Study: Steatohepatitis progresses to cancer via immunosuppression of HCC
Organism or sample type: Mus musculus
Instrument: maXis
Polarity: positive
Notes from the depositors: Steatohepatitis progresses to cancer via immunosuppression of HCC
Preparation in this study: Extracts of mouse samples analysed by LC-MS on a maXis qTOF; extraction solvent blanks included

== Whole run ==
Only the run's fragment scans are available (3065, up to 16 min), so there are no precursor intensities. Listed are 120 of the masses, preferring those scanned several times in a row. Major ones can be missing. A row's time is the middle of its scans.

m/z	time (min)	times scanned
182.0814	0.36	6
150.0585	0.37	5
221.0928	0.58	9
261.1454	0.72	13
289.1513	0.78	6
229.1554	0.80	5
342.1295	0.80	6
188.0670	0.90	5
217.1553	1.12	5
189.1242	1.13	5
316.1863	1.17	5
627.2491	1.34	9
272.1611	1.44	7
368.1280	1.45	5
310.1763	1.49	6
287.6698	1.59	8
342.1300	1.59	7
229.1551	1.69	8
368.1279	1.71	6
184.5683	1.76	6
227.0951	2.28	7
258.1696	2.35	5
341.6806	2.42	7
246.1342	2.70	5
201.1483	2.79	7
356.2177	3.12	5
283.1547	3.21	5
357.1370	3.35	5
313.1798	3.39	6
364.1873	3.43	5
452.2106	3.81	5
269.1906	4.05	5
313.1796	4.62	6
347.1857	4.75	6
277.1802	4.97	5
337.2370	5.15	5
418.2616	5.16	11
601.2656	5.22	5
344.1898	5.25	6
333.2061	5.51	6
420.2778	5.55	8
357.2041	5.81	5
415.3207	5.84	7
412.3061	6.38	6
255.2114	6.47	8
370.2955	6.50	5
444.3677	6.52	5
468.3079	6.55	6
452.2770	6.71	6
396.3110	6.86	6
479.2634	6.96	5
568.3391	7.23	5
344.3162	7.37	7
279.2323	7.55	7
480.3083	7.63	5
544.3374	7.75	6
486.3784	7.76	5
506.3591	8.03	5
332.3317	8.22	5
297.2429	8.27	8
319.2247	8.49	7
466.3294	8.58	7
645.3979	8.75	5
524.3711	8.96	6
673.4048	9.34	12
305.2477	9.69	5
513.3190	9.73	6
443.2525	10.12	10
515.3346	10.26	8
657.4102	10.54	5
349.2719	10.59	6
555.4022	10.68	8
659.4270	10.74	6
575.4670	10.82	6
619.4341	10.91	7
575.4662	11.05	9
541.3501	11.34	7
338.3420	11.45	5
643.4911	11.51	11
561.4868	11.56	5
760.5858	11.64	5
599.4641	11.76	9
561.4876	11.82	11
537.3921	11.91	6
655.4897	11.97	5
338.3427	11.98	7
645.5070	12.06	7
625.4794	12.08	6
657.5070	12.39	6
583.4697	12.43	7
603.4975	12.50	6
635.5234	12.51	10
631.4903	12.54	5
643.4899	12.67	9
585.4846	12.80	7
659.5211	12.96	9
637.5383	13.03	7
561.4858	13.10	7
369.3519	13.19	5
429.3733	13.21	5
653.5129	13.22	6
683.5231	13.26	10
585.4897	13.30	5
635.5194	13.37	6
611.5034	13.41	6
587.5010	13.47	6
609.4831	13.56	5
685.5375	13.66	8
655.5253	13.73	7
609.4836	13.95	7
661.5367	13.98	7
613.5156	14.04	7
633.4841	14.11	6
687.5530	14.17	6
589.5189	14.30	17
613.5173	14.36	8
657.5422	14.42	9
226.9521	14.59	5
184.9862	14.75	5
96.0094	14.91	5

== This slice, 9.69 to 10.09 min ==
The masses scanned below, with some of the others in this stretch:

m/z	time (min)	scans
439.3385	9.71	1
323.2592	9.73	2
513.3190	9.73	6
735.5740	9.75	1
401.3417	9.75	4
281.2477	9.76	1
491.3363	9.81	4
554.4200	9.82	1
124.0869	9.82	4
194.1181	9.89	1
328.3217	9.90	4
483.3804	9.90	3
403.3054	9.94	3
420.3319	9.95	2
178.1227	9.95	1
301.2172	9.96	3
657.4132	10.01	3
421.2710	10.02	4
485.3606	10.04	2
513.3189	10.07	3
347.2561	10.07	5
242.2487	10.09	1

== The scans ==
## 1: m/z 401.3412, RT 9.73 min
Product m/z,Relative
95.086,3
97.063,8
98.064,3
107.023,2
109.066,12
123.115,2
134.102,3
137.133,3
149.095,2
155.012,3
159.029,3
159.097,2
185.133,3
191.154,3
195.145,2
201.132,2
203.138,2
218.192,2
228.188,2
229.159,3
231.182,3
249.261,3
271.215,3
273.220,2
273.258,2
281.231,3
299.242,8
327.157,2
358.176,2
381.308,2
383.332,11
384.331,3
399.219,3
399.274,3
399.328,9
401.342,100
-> Ion formula C27H45O2+; adduct and structure open.

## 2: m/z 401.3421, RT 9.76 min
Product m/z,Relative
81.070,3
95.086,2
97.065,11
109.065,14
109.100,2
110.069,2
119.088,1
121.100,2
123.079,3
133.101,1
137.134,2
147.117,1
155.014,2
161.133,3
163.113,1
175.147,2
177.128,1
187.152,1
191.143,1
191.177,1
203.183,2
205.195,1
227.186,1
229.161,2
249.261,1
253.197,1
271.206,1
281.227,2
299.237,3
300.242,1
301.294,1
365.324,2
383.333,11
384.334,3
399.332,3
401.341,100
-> C27H45O2+; most likely C27H44O2 as [M+H]+. No structure assigned. Class: Steroids and steroid derivatives.
Ranked candidates for C27H44O2 [M+H]+: 0.23 CC(C)CC(O)CC(C)C1CCC2C3CCC4=CC(=O)CCC4(C)C3CCC12C; 0.08 3-oxocholest-4-en-26-ol, CC(CO)CCCC(C)C1CCC2C3CCC4=CC(=O)CCC4(C)C3CCC12C; 0.03 CC(CCCC(C)(C)O)C1CCC2C3CC=C4CC(=O)CCC4(C)C3CCC12C; 0.66 other
Peak assignments: 81.070: C6H9+; 95.086: C7H11+; 97.065: C6H9O+; 109.065: C7H9O+; 109.100: C8H13+; 133.101: C10H13+; 147.117: C11H15+; 161.133: C12H17+; 177.128: C12H17O+; 191.143: C13H19O+; 205.195: C15H25+; 271.206: C19H27O+; 299.237: C21H31O+; 383.333: C27H43O+ (H2O lost); 401.341: C27H45O2+ (precursor)

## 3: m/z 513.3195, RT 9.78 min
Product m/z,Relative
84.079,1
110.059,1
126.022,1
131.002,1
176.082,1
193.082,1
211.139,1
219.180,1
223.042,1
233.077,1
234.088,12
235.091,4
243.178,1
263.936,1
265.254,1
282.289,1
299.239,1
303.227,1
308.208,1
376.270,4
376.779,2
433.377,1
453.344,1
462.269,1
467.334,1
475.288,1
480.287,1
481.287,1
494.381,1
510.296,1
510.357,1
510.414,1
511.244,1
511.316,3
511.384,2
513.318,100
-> Tentative composition C29H46NaO6+. This scan alone may not settle the call.

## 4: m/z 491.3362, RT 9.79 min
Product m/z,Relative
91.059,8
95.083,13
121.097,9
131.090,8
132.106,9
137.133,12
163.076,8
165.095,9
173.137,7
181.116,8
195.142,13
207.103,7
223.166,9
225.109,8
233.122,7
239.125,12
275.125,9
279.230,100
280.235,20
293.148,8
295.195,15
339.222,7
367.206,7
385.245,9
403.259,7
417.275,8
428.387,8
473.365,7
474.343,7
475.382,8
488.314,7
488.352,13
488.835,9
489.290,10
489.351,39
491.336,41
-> Fragments with one fitting formula: 137.133 C10H17+.

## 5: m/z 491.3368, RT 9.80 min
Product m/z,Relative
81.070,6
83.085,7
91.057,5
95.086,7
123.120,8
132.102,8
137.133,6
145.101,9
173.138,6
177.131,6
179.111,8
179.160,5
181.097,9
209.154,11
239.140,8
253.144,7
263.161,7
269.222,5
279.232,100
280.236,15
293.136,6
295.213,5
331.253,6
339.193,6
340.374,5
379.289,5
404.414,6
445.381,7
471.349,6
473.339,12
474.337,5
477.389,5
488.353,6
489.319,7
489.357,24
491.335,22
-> Tentative composition C29H47O6+. Another ion of the same compound would help confirm this.
Peak assignments: 81.070: C6H9+; 83.085: C6H11+; 95.086: C7H11+; 137.133: C10H17+; 145.101: C11H13+; 209.154: C13H21O2+; 253.144: C14H21O4+; 279.232: C18H31O2+; 295.213: C14H31O6+; 491.335: C29H47O6+ (precursor)

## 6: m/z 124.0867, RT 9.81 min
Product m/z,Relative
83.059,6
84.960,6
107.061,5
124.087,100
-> Ion formula C6H10N3+; adduct and structure open.
Peak assignments: 83.059: C4H7N2+ (C2H3N lost); 107.061: C6H7N2+ (NH3 lost); 124.087: C6H10N3+ (precursor)

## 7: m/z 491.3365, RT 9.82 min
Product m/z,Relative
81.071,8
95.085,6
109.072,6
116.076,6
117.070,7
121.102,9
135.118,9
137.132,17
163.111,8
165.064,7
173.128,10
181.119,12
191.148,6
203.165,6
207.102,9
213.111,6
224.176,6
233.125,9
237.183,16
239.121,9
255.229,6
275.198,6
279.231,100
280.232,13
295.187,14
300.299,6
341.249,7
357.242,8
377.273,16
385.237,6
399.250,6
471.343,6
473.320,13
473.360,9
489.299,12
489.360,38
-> Tentative composition C29H47O6+. Another ion of the same compound would help confirm this.

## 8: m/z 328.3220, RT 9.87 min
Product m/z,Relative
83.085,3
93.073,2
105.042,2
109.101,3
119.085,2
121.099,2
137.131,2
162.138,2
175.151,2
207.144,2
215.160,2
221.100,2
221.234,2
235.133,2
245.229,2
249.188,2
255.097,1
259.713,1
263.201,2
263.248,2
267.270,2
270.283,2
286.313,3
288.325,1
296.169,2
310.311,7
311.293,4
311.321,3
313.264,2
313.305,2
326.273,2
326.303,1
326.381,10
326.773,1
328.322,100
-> Tentative composition C20H42NO2+.

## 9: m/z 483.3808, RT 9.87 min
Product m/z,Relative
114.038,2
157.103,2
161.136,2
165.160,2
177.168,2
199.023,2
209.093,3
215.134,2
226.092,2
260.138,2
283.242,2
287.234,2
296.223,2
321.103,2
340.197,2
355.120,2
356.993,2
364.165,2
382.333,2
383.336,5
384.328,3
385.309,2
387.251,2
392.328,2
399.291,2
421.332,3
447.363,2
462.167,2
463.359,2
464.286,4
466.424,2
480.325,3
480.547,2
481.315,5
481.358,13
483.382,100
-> Tentative composition C30H52NaO3+. This scan alone may not settle the call.

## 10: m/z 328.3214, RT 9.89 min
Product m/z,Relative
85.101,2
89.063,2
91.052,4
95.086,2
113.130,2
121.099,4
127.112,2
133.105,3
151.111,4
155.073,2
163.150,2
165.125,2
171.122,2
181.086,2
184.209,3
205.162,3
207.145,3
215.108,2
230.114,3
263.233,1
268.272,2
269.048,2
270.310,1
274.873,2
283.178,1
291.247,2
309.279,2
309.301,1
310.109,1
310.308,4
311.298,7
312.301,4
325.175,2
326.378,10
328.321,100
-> Ion formula C20H42NO2+; adduct and structure open.

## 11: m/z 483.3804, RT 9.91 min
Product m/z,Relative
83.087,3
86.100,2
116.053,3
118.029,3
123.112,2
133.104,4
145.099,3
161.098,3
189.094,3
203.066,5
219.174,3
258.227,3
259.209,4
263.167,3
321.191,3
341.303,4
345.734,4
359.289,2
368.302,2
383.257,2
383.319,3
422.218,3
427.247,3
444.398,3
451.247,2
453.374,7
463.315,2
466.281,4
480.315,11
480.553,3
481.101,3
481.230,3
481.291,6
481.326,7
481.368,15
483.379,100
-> Tentative composition C30H52NaO3+. This scan alone may not settle the call.

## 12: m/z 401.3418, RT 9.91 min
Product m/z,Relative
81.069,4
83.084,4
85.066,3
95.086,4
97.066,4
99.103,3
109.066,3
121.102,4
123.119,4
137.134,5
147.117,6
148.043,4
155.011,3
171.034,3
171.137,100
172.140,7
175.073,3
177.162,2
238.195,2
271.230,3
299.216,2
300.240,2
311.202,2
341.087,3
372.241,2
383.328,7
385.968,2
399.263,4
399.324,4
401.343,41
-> C27H45O2+; most likely C27H44O2 as [M+H]+. No structure assigned.

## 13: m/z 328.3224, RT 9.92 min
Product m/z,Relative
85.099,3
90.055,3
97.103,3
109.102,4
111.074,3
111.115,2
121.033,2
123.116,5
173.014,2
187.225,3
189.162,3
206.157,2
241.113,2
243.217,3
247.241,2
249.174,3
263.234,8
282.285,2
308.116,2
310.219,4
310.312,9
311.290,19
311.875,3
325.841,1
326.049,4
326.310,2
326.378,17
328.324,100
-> Mass differences fit H2O to 310.312. Fragments with one fitting formula: 109.102 C8H13+, 90.055 C3H8NO2+.

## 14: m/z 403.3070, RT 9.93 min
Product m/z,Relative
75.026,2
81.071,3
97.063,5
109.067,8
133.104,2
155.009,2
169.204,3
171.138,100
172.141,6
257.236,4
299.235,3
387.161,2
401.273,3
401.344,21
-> [M+H]+ of C22H42O6; a weak lead is Triethylene glycol bis(2-ethylhexanoate), CCCCC(CC)C(=O)OCCOCCOCCOC(=O)C(CC)CCCC or something close to it. This scan alone may not settle the call.
Ranked candidates for C22H42O6 [M+H]+: 0.23 Triethylene glycol bis(2-ethylhexanoate), CCCCC(CC)C(=O)OCCOCCOCCOC(=O)C(CC)CCCC; 0.17 2-[2-(2-octanoyloxyethoxy)ethoxy]ethyl octanoate, CCCCCCCC(=O)OCCOCCOCCOC(=O)CCCCCCC; 0.04 2-[2-[2-(2-ethylhexanoyloxy)ethoxy]ethoxy]ethyl octanoate, CCCCCCCC(=O)OCCOCCOCCOC(=O)C(CC)CCCC; 0.56 other
Peak assignments: 171.138: C10H19O2+

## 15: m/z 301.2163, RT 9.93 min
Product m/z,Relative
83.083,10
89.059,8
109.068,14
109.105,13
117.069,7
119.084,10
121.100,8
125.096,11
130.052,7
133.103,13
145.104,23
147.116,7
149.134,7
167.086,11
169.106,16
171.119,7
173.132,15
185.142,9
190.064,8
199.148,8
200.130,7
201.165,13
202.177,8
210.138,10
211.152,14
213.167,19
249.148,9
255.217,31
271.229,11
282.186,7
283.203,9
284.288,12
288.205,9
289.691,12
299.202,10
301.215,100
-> Tentative composition C20H29O2+. Some main peaks are unassigned, so the spectrum may be mixed.

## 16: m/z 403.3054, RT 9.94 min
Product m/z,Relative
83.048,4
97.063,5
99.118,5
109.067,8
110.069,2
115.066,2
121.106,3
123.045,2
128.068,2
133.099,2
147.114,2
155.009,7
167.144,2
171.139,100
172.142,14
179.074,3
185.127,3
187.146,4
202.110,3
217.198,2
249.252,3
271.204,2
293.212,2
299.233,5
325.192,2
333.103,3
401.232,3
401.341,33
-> [M+H]+ of C22H42O6; a weak lead is Triethylene glycol bis(2-ethylhexanoate), CCCCC(CC)C(=O)OCCOCCOCCOC(=O)C(CC)CCCC or something close to it. This scan alone may not settle the call.
Ranked candidates for C22H42O6 [M+H]+: 0.23 Triethylene glycol bis(2-ethylhexanoate), CCCCC(CC)C(=O)OCCOCCOCCOC(=O)C(CC)CCCC; 0.17 2-[2-(2-octanoyloxyethoxy)ethoxy]ethyl octanoate, CCCCCCCC(=O)OCCOCCOCCOC(=O)CCCCCCC; 0.04 2-[2-[2-(2-ethylhexanoyloxy)ethoxy]ethoxy]ethyl octanoate, CCCCCCCC(=O)OCCOCCOCCOC(=O)C(CC)CCCC; 0.56 other
Peak assignments: 171.139: C10H19O2+

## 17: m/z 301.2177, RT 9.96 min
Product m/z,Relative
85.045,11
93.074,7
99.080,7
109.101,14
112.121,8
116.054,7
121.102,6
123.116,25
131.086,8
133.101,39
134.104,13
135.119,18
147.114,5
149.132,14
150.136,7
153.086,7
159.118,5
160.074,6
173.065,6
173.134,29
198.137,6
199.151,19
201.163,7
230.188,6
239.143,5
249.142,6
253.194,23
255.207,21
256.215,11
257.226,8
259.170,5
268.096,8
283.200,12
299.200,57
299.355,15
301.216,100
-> Tentative composition C20H29O2+.

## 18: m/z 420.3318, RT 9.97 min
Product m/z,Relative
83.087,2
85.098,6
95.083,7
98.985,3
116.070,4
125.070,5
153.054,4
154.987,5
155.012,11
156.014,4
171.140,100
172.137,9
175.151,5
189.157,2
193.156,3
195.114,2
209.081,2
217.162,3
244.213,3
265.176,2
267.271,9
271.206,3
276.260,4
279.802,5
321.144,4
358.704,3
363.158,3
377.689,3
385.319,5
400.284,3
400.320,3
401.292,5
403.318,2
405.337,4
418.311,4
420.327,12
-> Tentative composition C22H46NO6+. This scan alone may not settle the call.

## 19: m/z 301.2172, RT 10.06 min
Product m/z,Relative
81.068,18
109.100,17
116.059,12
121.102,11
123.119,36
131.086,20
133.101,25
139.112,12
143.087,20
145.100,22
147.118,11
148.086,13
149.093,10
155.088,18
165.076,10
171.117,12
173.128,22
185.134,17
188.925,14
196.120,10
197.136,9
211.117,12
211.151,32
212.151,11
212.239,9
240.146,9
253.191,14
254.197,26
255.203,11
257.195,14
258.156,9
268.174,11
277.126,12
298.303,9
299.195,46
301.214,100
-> Fragments with one fitting formula: 171.117 C13H15+, 147.118 C11H15+, 133.101 C10H13+, 131.086 C10H11+, 121.102 C9H13+.

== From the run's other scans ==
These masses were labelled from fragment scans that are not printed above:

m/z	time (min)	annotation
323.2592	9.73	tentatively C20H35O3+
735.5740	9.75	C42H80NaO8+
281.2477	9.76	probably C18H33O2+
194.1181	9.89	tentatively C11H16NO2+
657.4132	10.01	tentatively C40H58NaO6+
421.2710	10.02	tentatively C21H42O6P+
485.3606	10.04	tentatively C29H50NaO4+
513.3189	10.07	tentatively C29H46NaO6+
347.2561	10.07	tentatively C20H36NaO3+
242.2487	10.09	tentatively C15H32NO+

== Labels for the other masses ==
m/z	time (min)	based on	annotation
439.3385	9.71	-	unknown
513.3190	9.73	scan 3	tentatively C29H46NaO6+
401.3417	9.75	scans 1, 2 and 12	probably C27H44O2 [M+H]+
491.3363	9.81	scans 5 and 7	tentatively C29H47O6+
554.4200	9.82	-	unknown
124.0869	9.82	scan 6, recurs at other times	C6H10N3+ (perhaps background, or a peak's tail)
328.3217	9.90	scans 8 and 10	tentatively C20H42NO2+
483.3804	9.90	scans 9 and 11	tentatively C30H52NaO3+
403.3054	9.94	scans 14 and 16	tentatively Triethylene glycol bis(2-ethylhexanoate) or an isomer, C22H42O6 [M+H]+, usually a lab contaminant
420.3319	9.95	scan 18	tentatively C22H46NO6+
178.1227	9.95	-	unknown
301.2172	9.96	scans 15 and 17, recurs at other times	tentatively C20H29O2+ (the spectrum may be mixed) (perhaps background, or a peak's tail)